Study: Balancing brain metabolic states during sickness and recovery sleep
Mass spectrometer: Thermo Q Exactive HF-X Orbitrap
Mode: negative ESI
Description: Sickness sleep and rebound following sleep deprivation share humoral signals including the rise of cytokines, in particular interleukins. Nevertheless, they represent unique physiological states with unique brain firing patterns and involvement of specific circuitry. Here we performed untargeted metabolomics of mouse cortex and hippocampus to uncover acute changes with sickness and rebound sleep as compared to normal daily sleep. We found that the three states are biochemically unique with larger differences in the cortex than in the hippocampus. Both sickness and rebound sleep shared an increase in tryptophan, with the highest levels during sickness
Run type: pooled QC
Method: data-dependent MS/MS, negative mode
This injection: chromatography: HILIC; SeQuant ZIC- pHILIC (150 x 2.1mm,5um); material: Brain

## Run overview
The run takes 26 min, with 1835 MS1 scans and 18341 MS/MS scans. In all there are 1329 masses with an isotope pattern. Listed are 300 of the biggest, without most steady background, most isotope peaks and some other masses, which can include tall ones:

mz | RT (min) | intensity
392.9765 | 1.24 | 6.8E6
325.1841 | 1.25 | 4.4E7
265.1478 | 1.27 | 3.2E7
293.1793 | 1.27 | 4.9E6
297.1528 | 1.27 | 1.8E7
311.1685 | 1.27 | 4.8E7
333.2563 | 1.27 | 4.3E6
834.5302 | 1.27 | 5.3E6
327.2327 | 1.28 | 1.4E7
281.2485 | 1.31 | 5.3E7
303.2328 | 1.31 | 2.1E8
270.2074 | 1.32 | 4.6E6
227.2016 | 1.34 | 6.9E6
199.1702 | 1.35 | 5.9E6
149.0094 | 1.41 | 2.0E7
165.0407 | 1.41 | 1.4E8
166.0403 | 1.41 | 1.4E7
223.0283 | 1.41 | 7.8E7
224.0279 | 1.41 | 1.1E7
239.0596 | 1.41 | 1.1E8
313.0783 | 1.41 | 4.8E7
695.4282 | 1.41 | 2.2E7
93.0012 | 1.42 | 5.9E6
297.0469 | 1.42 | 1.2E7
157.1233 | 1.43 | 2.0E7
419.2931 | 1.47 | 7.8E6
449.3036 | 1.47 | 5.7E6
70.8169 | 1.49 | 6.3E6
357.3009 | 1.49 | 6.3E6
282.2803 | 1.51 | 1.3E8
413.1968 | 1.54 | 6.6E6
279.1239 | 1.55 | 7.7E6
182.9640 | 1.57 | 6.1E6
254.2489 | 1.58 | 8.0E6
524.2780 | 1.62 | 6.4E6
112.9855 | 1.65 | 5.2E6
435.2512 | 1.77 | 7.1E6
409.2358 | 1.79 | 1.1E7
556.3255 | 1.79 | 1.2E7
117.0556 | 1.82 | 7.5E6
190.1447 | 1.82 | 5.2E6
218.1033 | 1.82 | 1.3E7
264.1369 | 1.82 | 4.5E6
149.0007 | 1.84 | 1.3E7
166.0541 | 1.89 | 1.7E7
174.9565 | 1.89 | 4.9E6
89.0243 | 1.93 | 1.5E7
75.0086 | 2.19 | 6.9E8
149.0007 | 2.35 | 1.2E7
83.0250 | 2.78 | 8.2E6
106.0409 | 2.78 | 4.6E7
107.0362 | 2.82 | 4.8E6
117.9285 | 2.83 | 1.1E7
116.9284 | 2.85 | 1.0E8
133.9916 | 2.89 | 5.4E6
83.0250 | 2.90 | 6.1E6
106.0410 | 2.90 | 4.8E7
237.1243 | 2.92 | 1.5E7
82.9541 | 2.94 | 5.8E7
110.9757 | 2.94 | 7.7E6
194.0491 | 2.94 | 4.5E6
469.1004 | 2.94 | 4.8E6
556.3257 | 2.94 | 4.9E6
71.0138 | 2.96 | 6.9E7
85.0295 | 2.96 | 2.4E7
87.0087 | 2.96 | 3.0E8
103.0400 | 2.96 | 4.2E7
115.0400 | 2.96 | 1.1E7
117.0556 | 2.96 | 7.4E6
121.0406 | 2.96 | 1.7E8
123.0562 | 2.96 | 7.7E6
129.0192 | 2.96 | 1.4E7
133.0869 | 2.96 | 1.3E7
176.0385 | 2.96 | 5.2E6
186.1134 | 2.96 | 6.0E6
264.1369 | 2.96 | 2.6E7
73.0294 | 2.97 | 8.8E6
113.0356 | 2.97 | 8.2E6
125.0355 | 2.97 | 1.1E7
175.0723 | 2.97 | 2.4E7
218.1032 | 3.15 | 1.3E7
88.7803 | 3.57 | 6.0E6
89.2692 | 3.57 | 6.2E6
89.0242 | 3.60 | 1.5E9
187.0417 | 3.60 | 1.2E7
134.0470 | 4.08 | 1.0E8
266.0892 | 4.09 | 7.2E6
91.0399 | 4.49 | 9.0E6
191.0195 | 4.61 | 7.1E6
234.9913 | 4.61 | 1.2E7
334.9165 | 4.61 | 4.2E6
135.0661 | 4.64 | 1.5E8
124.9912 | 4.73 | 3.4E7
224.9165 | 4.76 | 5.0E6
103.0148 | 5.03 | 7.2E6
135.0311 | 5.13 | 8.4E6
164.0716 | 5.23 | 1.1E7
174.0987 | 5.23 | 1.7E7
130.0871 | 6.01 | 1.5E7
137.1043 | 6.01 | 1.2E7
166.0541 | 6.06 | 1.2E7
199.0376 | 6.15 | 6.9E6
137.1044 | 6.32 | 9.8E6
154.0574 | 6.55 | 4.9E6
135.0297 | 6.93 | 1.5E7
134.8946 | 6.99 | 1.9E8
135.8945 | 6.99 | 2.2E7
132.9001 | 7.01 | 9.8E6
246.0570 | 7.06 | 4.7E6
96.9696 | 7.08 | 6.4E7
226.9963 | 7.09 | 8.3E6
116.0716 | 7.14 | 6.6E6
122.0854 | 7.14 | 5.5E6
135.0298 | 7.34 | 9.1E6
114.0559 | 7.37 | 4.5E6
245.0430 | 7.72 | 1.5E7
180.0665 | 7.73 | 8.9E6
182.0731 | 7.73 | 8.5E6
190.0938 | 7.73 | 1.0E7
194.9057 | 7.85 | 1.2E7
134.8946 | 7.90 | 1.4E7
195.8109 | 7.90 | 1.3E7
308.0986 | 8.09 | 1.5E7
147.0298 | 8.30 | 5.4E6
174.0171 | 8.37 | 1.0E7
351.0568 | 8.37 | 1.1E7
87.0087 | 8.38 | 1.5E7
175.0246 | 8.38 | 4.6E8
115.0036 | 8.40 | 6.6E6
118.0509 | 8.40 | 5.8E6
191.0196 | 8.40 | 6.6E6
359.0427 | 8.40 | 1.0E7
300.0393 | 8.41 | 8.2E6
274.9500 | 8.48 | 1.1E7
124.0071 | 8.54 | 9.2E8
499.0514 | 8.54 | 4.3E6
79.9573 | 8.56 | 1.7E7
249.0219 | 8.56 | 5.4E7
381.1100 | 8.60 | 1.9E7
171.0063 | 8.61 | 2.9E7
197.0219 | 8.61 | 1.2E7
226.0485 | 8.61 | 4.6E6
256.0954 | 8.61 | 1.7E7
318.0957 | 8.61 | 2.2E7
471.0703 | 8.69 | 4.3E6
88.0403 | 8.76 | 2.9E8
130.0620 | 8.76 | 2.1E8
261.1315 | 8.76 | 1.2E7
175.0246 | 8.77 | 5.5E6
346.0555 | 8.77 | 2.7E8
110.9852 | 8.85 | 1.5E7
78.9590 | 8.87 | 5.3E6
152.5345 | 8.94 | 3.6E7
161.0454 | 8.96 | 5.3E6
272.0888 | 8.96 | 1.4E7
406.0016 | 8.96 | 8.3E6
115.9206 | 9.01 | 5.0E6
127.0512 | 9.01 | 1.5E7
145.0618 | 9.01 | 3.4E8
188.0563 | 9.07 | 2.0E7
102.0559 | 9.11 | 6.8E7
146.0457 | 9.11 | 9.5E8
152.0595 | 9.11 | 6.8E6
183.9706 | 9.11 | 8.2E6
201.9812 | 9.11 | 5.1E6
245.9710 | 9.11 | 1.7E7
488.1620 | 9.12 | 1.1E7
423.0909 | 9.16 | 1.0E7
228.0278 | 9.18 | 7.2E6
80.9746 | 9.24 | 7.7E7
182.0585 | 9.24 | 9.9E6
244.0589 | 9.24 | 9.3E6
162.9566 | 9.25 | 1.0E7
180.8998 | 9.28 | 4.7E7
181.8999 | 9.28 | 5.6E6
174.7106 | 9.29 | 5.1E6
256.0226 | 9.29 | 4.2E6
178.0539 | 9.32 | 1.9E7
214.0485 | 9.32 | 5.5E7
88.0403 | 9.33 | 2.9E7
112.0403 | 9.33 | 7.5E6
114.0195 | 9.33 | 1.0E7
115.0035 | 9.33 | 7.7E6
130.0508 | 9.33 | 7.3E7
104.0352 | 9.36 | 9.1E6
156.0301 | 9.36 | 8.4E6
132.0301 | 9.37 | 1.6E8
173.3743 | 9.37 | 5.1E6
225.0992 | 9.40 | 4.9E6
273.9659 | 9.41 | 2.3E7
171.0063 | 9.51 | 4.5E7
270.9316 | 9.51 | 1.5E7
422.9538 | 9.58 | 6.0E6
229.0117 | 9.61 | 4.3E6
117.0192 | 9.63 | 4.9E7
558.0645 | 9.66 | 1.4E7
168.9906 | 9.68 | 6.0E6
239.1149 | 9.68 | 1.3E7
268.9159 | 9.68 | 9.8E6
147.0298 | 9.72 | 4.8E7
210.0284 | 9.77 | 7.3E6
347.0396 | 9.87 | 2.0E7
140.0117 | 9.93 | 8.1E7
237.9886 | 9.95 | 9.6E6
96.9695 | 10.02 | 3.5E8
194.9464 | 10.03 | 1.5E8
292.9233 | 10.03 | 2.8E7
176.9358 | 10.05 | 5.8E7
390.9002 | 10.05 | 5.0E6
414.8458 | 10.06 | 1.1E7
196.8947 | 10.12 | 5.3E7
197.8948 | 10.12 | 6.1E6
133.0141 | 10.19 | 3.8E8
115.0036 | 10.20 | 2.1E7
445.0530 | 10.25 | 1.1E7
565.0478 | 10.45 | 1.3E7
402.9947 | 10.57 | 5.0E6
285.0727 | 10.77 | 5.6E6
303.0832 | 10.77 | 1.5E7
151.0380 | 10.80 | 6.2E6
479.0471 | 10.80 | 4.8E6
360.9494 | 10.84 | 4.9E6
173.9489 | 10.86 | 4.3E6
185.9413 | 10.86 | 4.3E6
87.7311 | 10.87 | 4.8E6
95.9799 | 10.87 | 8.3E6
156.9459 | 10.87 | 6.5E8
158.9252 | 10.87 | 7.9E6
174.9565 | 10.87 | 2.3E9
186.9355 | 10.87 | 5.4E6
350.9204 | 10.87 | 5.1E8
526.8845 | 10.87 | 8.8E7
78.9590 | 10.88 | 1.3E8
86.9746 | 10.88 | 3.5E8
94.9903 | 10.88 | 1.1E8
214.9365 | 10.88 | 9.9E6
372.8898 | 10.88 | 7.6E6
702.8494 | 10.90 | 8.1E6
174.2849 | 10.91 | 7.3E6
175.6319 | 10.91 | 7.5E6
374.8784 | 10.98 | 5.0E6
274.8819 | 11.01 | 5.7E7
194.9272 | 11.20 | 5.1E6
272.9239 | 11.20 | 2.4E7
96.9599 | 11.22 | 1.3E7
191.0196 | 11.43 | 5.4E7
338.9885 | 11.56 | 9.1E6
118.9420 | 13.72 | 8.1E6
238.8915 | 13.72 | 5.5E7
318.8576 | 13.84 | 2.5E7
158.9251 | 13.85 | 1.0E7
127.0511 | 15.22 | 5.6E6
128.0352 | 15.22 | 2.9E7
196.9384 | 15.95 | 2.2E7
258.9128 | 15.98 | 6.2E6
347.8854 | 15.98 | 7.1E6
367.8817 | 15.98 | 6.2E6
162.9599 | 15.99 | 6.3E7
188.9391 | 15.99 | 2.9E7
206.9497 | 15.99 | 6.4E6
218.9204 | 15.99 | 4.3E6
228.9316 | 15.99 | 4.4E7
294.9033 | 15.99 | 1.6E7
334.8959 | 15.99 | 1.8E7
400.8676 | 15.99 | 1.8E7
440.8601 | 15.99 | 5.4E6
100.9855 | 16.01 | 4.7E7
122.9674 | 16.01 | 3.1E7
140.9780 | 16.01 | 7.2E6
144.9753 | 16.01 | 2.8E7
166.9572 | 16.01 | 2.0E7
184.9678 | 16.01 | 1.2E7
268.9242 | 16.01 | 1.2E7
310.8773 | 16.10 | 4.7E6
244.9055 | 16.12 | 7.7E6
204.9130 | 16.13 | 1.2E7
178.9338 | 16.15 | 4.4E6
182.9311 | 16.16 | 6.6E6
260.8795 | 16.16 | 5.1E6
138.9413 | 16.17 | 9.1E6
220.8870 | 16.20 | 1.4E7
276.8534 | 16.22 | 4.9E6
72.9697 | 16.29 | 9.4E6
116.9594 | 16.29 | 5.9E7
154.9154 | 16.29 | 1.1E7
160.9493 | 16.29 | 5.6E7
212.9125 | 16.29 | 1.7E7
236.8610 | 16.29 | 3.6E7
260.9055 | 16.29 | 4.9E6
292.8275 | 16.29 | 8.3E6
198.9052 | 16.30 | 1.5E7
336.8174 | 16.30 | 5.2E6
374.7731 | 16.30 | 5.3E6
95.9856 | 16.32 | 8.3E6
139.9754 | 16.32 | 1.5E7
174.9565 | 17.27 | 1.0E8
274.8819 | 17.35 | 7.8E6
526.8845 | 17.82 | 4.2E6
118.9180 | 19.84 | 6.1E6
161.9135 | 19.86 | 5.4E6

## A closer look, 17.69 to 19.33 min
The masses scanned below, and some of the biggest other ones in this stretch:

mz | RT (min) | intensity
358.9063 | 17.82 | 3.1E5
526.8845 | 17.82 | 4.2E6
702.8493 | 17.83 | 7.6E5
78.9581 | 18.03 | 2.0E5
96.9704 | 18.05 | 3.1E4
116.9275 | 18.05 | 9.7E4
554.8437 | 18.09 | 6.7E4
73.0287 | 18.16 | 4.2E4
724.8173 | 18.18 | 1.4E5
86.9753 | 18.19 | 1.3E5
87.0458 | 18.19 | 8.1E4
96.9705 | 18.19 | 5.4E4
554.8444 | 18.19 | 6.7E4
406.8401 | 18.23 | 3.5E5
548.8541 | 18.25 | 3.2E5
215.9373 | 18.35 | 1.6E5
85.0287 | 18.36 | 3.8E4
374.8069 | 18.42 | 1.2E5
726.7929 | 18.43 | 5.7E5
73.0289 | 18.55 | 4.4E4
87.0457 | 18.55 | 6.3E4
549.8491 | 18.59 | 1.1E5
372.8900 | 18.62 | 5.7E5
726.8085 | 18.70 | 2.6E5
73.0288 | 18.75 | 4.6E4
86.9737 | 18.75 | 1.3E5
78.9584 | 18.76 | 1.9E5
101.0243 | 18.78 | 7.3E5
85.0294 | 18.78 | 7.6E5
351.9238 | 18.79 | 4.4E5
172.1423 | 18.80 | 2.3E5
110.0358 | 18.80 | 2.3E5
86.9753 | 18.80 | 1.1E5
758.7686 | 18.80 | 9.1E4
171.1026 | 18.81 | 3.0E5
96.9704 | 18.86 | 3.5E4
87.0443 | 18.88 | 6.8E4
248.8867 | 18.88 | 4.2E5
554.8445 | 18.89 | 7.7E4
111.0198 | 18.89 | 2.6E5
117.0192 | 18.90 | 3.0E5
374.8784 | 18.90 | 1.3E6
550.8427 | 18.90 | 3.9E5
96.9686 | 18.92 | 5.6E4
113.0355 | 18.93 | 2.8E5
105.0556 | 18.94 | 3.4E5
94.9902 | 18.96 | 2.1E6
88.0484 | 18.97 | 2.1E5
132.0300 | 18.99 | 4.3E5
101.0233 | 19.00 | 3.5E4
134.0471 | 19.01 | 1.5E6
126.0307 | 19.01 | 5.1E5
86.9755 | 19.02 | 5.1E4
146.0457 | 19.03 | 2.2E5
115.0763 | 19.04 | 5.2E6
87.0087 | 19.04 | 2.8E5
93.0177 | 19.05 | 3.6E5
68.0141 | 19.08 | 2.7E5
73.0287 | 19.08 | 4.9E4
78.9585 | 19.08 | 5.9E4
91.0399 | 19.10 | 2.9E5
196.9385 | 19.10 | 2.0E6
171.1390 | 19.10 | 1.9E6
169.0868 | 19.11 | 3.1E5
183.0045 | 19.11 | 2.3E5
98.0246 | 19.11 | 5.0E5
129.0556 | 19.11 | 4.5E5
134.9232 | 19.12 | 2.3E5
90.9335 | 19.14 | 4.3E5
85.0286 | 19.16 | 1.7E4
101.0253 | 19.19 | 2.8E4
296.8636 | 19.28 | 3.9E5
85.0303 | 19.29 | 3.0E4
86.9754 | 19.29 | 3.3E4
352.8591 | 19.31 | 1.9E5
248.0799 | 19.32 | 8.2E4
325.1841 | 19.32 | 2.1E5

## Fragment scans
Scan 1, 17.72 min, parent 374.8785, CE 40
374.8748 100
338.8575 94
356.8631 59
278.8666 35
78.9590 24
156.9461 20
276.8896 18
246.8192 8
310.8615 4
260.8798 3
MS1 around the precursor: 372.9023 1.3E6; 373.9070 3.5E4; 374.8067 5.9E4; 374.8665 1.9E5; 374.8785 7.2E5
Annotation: Likely inorganic or metal-containing ion.

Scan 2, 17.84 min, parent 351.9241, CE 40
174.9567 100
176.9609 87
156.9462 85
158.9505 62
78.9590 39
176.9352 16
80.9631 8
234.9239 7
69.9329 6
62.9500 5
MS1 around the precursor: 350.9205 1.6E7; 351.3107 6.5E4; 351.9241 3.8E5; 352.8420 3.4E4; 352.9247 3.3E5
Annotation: Likely inorganic or metal-containing ion.

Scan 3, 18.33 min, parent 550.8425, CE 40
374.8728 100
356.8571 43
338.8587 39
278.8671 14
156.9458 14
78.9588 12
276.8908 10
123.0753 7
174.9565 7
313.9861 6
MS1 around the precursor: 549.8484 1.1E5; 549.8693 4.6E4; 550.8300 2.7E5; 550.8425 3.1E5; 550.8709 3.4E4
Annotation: Likely inorganic or metal-containing ion.

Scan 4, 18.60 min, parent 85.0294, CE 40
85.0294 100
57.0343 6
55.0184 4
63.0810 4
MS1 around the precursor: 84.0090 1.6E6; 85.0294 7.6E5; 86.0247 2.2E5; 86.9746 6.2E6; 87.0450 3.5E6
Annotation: Likely formula C4H6O2 ([M-H]-, ion C4H5O2-).
Fragment ions:
m/z 85.0294 C4H5O2- (precursor)
m/z 57.0343 C3H5O- loss of CO
m/z 55.0184 C3H3O- loss of CH2O
Ranked candidates for C4H6O2 [M-H]-:
Methacrylic acid, C=C(C)C(=O)O, p=34%
Crotonic acid, CC=CC(=O)O, p=6%
something else, p=60%

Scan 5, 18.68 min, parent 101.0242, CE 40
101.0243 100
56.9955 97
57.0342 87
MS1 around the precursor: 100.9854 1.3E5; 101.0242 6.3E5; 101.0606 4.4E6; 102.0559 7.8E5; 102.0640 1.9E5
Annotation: Composition C4H5O3-; not identified further. A better scan would help confirm this. The spectrum may be mixed.

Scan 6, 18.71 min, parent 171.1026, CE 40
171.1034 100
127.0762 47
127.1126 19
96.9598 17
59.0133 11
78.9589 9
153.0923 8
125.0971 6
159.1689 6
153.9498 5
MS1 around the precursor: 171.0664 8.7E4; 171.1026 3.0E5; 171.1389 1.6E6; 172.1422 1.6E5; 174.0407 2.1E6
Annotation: Composition C9H15O3-; not identified further.
Fragment ions:
m/z 171.1034 C9H15O3- (precursor)
m/z 153.0923 C9H13O2- loss of H2O
m/z 127.1126 C8H15O- loss of CO2
m/z 127.0762 C7H11O2- loss of C2H4O
m/z 125.0971 C8H13O- loss of CH2O2
m/z 59.0133 C2H3O2-

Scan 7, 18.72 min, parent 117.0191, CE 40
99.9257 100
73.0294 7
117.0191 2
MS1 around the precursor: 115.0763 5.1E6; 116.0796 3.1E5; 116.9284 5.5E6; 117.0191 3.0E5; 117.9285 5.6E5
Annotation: Composition C4H5O4-; not identified further. The spectrum may be mixed.

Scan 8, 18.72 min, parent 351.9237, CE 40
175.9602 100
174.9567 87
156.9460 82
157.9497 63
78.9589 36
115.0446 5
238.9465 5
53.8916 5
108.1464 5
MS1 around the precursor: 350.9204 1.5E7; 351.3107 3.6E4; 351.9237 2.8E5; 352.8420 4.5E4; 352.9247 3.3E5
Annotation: Likely inorganic or metal-containing ion.

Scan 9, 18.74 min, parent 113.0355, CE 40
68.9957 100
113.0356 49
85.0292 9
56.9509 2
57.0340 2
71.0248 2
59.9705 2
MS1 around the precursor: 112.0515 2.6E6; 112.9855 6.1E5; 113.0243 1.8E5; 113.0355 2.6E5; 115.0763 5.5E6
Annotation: Likely formula C4H6N2O2 ([M-H]-, ion C4H5N2O2-). Much of the strong signal is not assigned to this ion. The spectrum may be mixed.

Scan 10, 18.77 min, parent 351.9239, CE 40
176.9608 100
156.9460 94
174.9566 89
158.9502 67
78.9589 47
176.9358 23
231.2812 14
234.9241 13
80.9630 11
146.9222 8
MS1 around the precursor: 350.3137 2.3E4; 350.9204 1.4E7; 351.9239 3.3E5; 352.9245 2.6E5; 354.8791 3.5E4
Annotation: Likely inorganic or metal-containing ion.

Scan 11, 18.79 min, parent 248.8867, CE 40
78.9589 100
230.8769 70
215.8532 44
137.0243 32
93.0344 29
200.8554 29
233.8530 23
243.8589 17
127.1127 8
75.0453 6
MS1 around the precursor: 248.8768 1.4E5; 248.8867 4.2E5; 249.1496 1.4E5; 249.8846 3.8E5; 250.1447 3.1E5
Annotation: Likely inorganic or metal-containing ion.

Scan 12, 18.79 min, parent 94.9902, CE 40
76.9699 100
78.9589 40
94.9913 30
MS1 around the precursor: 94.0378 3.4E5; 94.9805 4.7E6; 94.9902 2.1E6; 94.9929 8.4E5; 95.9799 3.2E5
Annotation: Best ion formula, uncertain: CH4O3P-. The spectrum may be mixed.

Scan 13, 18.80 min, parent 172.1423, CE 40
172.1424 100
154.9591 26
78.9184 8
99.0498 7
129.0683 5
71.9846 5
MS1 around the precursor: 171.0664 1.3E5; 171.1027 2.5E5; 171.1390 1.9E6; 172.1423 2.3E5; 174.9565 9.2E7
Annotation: Composition C10H19O2-; not identified further. What was isolated is the M+1 isotope of that ion.

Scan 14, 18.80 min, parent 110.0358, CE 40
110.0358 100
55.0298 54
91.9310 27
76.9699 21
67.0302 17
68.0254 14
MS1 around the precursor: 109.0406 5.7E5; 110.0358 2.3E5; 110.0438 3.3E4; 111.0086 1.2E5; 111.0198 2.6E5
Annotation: Likely formula C4H5N3O ([M-H]-, ion C4H4N3O-).
Fragment ions:
m/z 110.0358 C4H4N3O- (precursor)
m/z 67.0302 C3H3N2- loss of HNCO
m/z 55.0298 C2H3N2- loss of C2HNO
Ranked candidates for C4H5N3O [M-H]-:
Isocytosine, Nc1nc(=O)cc[nH]1, p=14%
something else, p=86%

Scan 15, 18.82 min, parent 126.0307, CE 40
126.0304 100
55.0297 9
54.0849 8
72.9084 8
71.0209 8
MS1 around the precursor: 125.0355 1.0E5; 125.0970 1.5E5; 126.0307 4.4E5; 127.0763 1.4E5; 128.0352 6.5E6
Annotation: Likely formula C4H5N3O2 ([M-H]-, ion C4H4N3O2-).

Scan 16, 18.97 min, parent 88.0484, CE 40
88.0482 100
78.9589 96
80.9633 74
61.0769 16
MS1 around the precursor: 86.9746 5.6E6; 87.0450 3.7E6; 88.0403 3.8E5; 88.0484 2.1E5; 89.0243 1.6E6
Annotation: Best ion formula, uncertain: C4H7O2-. What was isolated is the M+1 isotope of that ion. The spectrum may be mixed.

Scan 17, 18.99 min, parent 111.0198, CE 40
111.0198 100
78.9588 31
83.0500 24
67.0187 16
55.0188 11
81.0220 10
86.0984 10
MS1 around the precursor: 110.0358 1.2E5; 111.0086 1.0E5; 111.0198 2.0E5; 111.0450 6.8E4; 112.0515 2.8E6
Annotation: Likely formula C4H4N2O2 ([M-H]-, ion C4H3N2O2-).

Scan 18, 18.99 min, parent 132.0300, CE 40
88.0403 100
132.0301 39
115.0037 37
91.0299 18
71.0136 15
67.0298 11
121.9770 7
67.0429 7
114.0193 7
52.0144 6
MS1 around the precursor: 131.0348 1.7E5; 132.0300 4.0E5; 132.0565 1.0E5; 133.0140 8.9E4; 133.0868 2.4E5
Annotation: Composition C4H6NO4-; not identified further. Likely class: Carboxylic acids and derivatives.
Fragment ions:
m/z 132.0301 C4H6NO4- (precursor)
m/z 115.0037 C4H3O4- loss of NH3
m/z 114.0193 C4H4NO3- loss of H2O
m/z 88.0403 C3H6NO2- loss of CO2
m/z 71.0136 C3H3O2- loss of CH3NO2

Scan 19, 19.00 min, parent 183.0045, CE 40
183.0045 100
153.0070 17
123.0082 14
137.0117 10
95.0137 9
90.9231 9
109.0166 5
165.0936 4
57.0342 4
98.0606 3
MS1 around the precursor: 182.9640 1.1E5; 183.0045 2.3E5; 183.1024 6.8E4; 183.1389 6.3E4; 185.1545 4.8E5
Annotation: Likely formula C6H4N2O5 ([M-H]-, ion C6H3N2O5-). The spectrum may be mixed.

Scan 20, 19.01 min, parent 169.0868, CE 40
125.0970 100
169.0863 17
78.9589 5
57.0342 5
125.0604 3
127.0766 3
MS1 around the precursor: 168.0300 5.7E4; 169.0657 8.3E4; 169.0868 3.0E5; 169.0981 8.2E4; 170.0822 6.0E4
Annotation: Likely formula C9H14O3 ([M-H]-, ion C9H13O3-).
Fragment ions:
m/z 169.0863 C9H13O3- (precursor)
m/z 125.0970 C8H13O- loss of CO2
m/z 57.0342 C3H5O-

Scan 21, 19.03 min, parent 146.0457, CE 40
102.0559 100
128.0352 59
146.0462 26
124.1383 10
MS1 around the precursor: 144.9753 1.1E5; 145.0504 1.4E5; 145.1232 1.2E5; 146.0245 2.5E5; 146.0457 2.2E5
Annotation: Composition C5H8NO4-; not identified further.
Fragment ions:
m/z 146.0462 C5H8NO4- (precursor)
m/z 128.0352 C5H6NO3- loss of H2O
m/z 102.0559 C4H8NO2- loss of CO2

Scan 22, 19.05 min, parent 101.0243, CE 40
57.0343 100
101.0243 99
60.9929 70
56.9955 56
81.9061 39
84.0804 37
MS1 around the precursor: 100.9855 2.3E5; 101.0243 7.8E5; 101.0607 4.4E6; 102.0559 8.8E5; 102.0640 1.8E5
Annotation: Composition C4H5O3-; not identified further.
Fragment ions:
m/z 101.0243 C4H5O3- (precursor)
m/z 60.9929 CHO3- loss of C3H4
m/z 57.0343 C3H5O- loss of CO2

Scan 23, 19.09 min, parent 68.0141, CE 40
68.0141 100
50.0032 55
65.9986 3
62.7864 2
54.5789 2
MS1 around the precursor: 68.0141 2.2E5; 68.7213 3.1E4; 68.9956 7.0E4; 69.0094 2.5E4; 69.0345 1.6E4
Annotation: Likely formula C3H3NO ([M-H]-, ion C3H2NO-). A better scan would help confirm this.
Fragment ions:
m/z 68.0141 C3H2NO- (precursor)
m/z 50.0032 C3N- loss of H2O

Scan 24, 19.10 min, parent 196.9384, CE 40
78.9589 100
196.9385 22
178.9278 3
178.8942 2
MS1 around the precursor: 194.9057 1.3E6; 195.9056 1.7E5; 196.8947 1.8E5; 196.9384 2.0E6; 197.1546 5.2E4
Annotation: [M+Na-2H]- of CH6O6P2, probably Medronic acid, O=P(O)(O)CP(=O)(O)O. Likely class: Organic phosphonic acids and derivatives. Another ion of the same compound would help confirm this.
Fragment ions:
m/z 196.9385 CH4NaO6P2- (precursor)
m/z 78.9589 O3P- metaphosphate

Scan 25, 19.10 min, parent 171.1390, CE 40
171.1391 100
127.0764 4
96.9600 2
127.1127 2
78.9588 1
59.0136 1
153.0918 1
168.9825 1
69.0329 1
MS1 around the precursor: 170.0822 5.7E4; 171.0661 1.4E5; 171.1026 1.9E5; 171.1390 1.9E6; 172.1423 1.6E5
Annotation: Likely formula C10H20O2 ([M-H]-, ion C10H19O2-).
Fragment ions:
m/z 171.1391 C10H19O2- (precursor)
m/z 127.1127 C8H15O- loss of C2H4O
m/z 127.0764 C7H11O2- loss of C3H8
m/z 59.0136 C2H3O2-

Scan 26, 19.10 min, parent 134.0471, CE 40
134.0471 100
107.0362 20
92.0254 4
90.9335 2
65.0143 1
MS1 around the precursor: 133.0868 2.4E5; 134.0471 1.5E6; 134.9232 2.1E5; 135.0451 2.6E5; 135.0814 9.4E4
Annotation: Composition C5H4N5-; not identified further.
Fragment ions:
m/z 134.0471 C5H4N5- (precursor)
m/z 107.0362 C4H3N4- loss of HCN
m/z 92.0254 C4H2N3- loss of CH2N2

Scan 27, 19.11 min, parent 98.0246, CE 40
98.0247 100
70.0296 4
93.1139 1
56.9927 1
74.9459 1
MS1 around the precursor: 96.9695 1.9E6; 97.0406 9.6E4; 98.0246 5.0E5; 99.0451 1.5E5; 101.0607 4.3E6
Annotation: Composition C4H4NO2-; not identified further.
Fragment ions:
m/z 98.0247 C4H4NO2- (precursor)
m/z 70.0296 C3H4NO- loss of CO

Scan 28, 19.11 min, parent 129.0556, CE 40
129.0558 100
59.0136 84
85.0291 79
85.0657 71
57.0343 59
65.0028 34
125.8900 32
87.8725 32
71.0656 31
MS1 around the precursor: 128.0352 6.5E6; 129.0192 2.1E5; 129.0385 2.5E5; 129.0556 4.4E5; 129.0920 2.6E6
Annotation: Composition C6H9O3-; not identified further.
Fragment ions:
m/z 129.0558 C6H9O3- (precursor)
m/z 85.0657 C5H9O- loss of CO2
m/z 85.0291 C4H5O2- loss of C2H4O
m/z 65.0028 C4HO-
m/z 59.0136 C2H3O2- loss of C4H6O
m/z 57.0343 C3H5O- loss of C3H4O2

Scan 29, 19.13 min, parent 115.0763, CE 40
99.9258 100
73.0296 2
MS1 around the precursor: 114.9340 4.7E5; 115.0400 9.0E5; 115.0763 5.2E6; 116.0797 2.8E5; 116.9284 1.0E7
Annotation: Best ion formula, uncertain: C6H11O2-. Much of the strong signal is not assigned to this ion.

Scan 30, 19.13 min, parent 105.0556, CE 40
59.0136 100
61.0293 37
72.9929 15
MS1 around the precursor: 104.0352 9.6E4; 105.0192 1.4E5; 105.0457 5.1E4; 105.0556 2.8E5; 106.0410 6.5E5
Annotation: Likely formula C4H10O3 ([M-H]-, ion C4H9O3-).
Fragment ions:
m/z 61.0293 C2H5O2- loss of C2H4O
m/z 59.0136 C2H3O2- loss of C2H6O
Ranked candidates for C4H10O3 [M-H]-:
Diethylene glycol, OCCOCCO, p=11%
2-hydroperoxybutan-1-ol, CCC(CO)OO, p=6%
1-Deoxy-threitol, CC(O)C(O)CO, p=4%
3-hydroperoxybutan-2-ol, CC(O)C(C)OO, p=4%
something else, p=75%

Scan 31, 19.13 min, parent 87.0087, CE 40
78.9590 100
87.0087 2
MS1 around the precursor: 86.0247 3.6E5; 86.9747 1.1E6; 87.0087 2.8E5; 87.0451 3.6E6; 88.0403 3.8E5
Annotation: Best ion formula, uncertain: C3H3O3-. Much of the strong signal is not assigned to this ion. The spectrum may be mixed.

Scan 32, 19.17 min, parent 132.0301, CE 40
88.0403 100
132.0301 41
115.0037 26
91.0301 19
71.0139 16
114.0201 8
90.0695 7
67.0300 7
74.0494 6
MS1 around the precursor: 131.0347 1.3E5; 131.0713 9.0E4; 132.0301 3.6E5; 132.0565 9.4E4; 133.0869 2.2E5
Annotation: Composition C4H6NO4-; not identified further. Likely class: Carboxylic acids and derivatives.
Fragment ions:
m/z 132.0301 C4H6NO4- (precursor)
m/z 115.0037 C4H3O4- loss of NH3
m/z 114.0201 C4H4NO3- loss of H2O
m/z 88.0403 C3H6NO2- loss of CO2
m/z 71.0139 C3H3O2- loss of CH3NO2

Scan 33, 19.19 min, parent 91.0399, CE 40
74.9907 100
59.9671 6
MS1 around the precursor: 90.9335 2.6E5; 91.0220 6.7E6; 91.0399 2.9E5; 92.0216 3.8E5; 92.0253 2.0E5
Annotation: Composition C3H7O3-; not identified further. Another ion of the same compound would help confirm this. Much of the strong signal is not assigned to this ion. The spectrum may be mixed.

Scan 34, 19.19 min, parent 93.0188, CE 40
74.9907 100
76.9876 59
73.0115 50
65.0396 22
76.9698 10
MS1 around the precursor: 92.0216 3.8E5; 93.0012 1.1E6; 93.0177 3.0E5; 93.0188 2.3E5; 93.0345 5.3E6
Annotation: Losses from the precursor: HF to 73.0115. The spectrum may be mixed.

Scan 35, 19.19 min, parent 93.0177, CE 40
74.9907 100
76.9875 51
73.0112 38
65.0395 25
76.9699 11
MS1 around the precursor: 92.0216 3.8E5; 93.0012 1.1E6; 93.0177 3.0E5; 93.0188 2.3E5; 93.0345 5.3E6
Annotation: Losses from the precursor: HF to 73.0112. The spectrum may be mixed.

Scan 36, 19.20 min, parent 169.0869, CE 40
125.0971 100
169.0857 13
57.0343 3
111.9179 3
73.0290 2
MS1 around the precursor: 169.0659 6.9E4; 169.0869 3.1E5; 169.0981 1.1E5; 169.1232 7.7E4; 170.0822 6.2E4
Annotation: Likely formula C9H14O3 ([M-H]-, ion C9H13O3-).
Fragment ions:
m/z 169.0857 C9H13O3- (precursor)
m/z 125.0971 C8H13O- loss of CO2
Ranked candidates for C9H14O3 [M-H]-:
5-pentanoyloxolan-2-one, CCCCC(=O)C1CCC(=O)O1, p=10%
2-acetyl-5-methylcyclopentane-1-carboxylic acid, CC(=O)C1CCC(C)C1C(=O)O, p=4%
something else, p=86%

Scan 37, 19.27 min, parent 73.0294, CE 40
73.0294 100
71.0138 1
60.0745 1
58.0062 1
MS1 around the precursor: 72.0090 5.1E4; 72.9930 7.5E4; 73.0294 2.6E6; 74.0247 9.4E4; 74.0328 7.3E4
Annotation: Likely formula C3H6O2 ([M-H]-, ion C3H5O2-).

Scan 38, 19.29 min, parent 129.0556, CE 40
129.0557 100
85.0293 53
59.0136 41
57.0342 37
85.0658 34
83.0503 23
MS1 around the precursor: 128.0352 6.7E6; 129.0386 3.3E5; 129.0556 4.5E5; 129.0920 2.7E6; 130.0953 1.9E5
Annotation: Composition C6H9O3-; not identified further.
Fragment ions:
m/z 129.0557 C6H9O3- (precursor)
m/z 85.0658 C5H9O- loss of CO2
m/z 85.0293 C4H5O2- loss of C2H4O
m/z 83.0503 C5H7O- loss of CH2O2
m/z 59.0136 C2H3O2- loss of C4H6O
m/z 57.0342 C3H5O- loss of C3H4O2

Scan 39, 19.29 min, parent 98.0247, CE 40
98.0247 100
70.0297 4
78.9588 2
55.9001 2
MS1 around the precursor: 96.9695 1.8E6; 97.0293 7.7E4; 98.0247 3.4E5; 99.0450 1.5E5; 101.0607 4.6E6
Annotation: Composition C4H4NO2-; not identified further.
Fragment ions:
m/z 98.0247 C4H4NO2- (precursor)
m/z 70.0297 C3H4NO- loss of CO

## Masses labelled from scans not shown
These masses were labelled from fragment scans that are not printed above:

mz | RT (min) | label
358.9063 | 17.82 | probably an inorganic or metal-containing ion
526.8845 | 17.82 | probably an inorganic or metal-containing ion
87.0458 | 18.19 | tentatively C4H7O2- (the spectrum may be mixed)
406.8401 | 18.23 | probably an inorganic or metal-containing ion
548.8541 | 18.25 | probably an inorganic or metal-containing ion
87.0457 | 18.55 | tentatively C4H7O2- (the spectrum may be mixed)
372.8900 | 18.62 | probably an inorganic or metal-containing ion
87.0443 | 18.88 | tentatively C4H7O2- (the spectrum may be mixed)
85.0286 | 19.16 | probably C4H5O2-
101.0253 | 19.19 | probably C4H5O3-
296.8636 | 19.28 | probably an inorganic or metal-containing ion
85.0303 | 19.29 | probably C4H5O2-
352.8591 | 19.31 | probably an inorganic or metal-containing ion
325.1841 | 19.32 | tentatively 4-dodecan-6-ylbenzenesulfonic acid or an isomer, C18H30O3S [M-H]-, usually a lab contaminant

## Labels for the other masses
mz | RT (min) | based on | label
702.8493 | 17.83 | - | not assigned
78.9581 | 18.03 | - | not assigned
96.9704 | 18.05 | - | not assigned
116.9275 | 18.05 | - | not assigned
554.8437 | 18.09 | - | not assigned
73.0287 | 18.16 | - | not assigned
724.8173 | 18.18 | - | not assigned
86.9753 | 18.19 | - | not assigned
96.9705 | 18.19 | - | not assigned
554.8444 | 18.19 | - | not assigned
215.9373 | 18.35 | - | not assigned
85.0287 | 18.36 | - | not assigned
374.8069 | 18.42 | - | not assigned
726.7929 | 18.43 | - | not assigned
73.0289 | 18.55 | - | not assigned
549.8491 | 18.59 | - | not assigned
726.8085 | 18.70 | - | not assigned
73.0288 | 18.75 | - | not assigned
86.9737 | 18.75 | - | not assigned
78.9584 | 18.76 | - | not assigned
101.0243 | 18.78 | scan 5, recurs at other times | probably C4H5O3- (the spectrum may be mixed) (perhaps background, or a peak's tail)
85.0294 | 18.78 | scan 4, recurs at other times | probably C4H6O2 [M-H]- (perhaps background, or a peak's tail)
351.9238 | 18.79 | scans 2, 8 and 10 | probably an inorganic or metal-containing ion
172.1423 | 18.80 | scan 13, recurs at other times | perhaps an isotope peak of C10H19O2- (perhaps background, or a peak's tail)
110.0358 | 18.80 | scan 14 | probably C4H5N3O [M-H]-
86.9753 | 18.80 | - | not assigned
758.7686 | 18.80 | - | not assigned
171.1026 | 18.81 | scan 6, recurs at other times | C9H15O3- (perhaps background, or a peak's tail)
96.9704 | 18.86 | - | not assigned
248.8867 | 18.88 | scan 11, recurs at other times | probably an inorganic or metal-containing ion (perhaps background, or a peak's tail)
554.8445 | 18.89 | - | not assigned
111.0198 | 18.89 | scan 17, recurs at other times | probably C4H4N2O2 [M-H]- (perhaps background, or a peak's tail)
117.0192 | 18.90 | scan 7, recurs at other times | probably C4H5O4- (the spectrum may be mixed) (perhaps background, or a peak's tail)
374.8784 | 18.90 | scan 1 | probably an inorganic or metal-containing ion
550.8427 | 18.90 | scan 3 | probably an inorganic or metal-containing ion
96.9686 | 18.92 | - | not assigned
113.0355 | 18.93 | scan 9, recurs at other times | probably C4H6N2O2 [M-H]- (the spectrum may be mixed) (perhaps background, or a peak's tail)
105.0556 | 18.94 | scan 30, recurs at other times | probably C4H10O3 [M-H]- (perhaps background, or a peak's tail)
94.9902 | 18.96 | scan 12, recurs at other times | tentatively CH4O3P- (the spectrum may be mixed) (perhaps background, or a peak's tail)
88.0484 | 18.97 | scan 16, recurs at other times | perhaps an isotope peak of C4H7O2- (perhaps background, or a peak's tail)
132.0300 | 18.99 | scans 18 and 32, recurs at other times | C4H6NO4- (perhaps background, or a peak's tail)
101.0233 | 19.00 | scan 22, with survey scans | probably an isotope peak of 99.0280, and not the ion that its scan alone suggests
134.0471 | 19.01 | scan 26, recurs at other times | C5H4N5- (perhaps background, or a peak's tail)
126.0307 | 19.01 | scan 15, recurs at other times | probably C4H5N3O2 [M-H]- (perhaps background, or a peak's tail)
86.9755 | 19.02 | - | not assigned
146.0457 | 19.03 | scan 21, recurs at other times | C5H8NO4- (perhaps background, or a peak's tail)
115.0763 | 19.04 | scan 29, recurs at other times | tentatively C6H11O2- (the spectrum may be mixed) (perhaps background, or a peak's tail)
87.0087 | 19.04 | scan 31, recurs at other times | tentatively C3H3O3- (the spectrum may be mixed) (perhaps background, or a peak's tail)
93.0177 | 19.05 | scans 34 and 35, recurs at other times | not assigned (perhaps background, or a peak's tail)
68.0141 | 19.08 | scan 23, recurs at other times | probably C3H3NO [M-H]- (perhaps background, or a peak's tail)
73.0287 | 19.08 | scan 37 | probably C3H6O2 [M-H]-
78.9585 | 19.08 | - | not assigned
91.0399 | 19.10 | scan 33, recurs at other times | probably C3H7O3- (the spectrum may be mixed) (perhaps background, or a peak's tail)
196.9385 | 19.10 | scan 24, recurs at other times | likely Medronic acid, CH6O6P2 [M+Na-2H]- (perhaps background, or a peak's tail)
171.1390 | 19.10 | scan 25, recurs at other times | probably C10H20O2 [M-H]- (perhaps background, or a peak's tail)
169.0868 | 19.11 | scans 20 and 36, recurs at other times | probably C9H14O3 [M-H]- (perhaps background, or a peak's tail)
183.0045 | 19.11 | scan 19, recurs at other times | probably C6H4N2O5 [M-H]- (the spectrum may be mixed) (perhaps background, or a peak's tail)
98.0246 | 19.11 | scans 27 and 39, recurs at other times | C4H4NO2- (perhaps background, or a peak's tail)
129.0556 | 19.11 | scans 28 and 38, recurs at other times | C6H9O3- (perhaps background, or a peak's tail)
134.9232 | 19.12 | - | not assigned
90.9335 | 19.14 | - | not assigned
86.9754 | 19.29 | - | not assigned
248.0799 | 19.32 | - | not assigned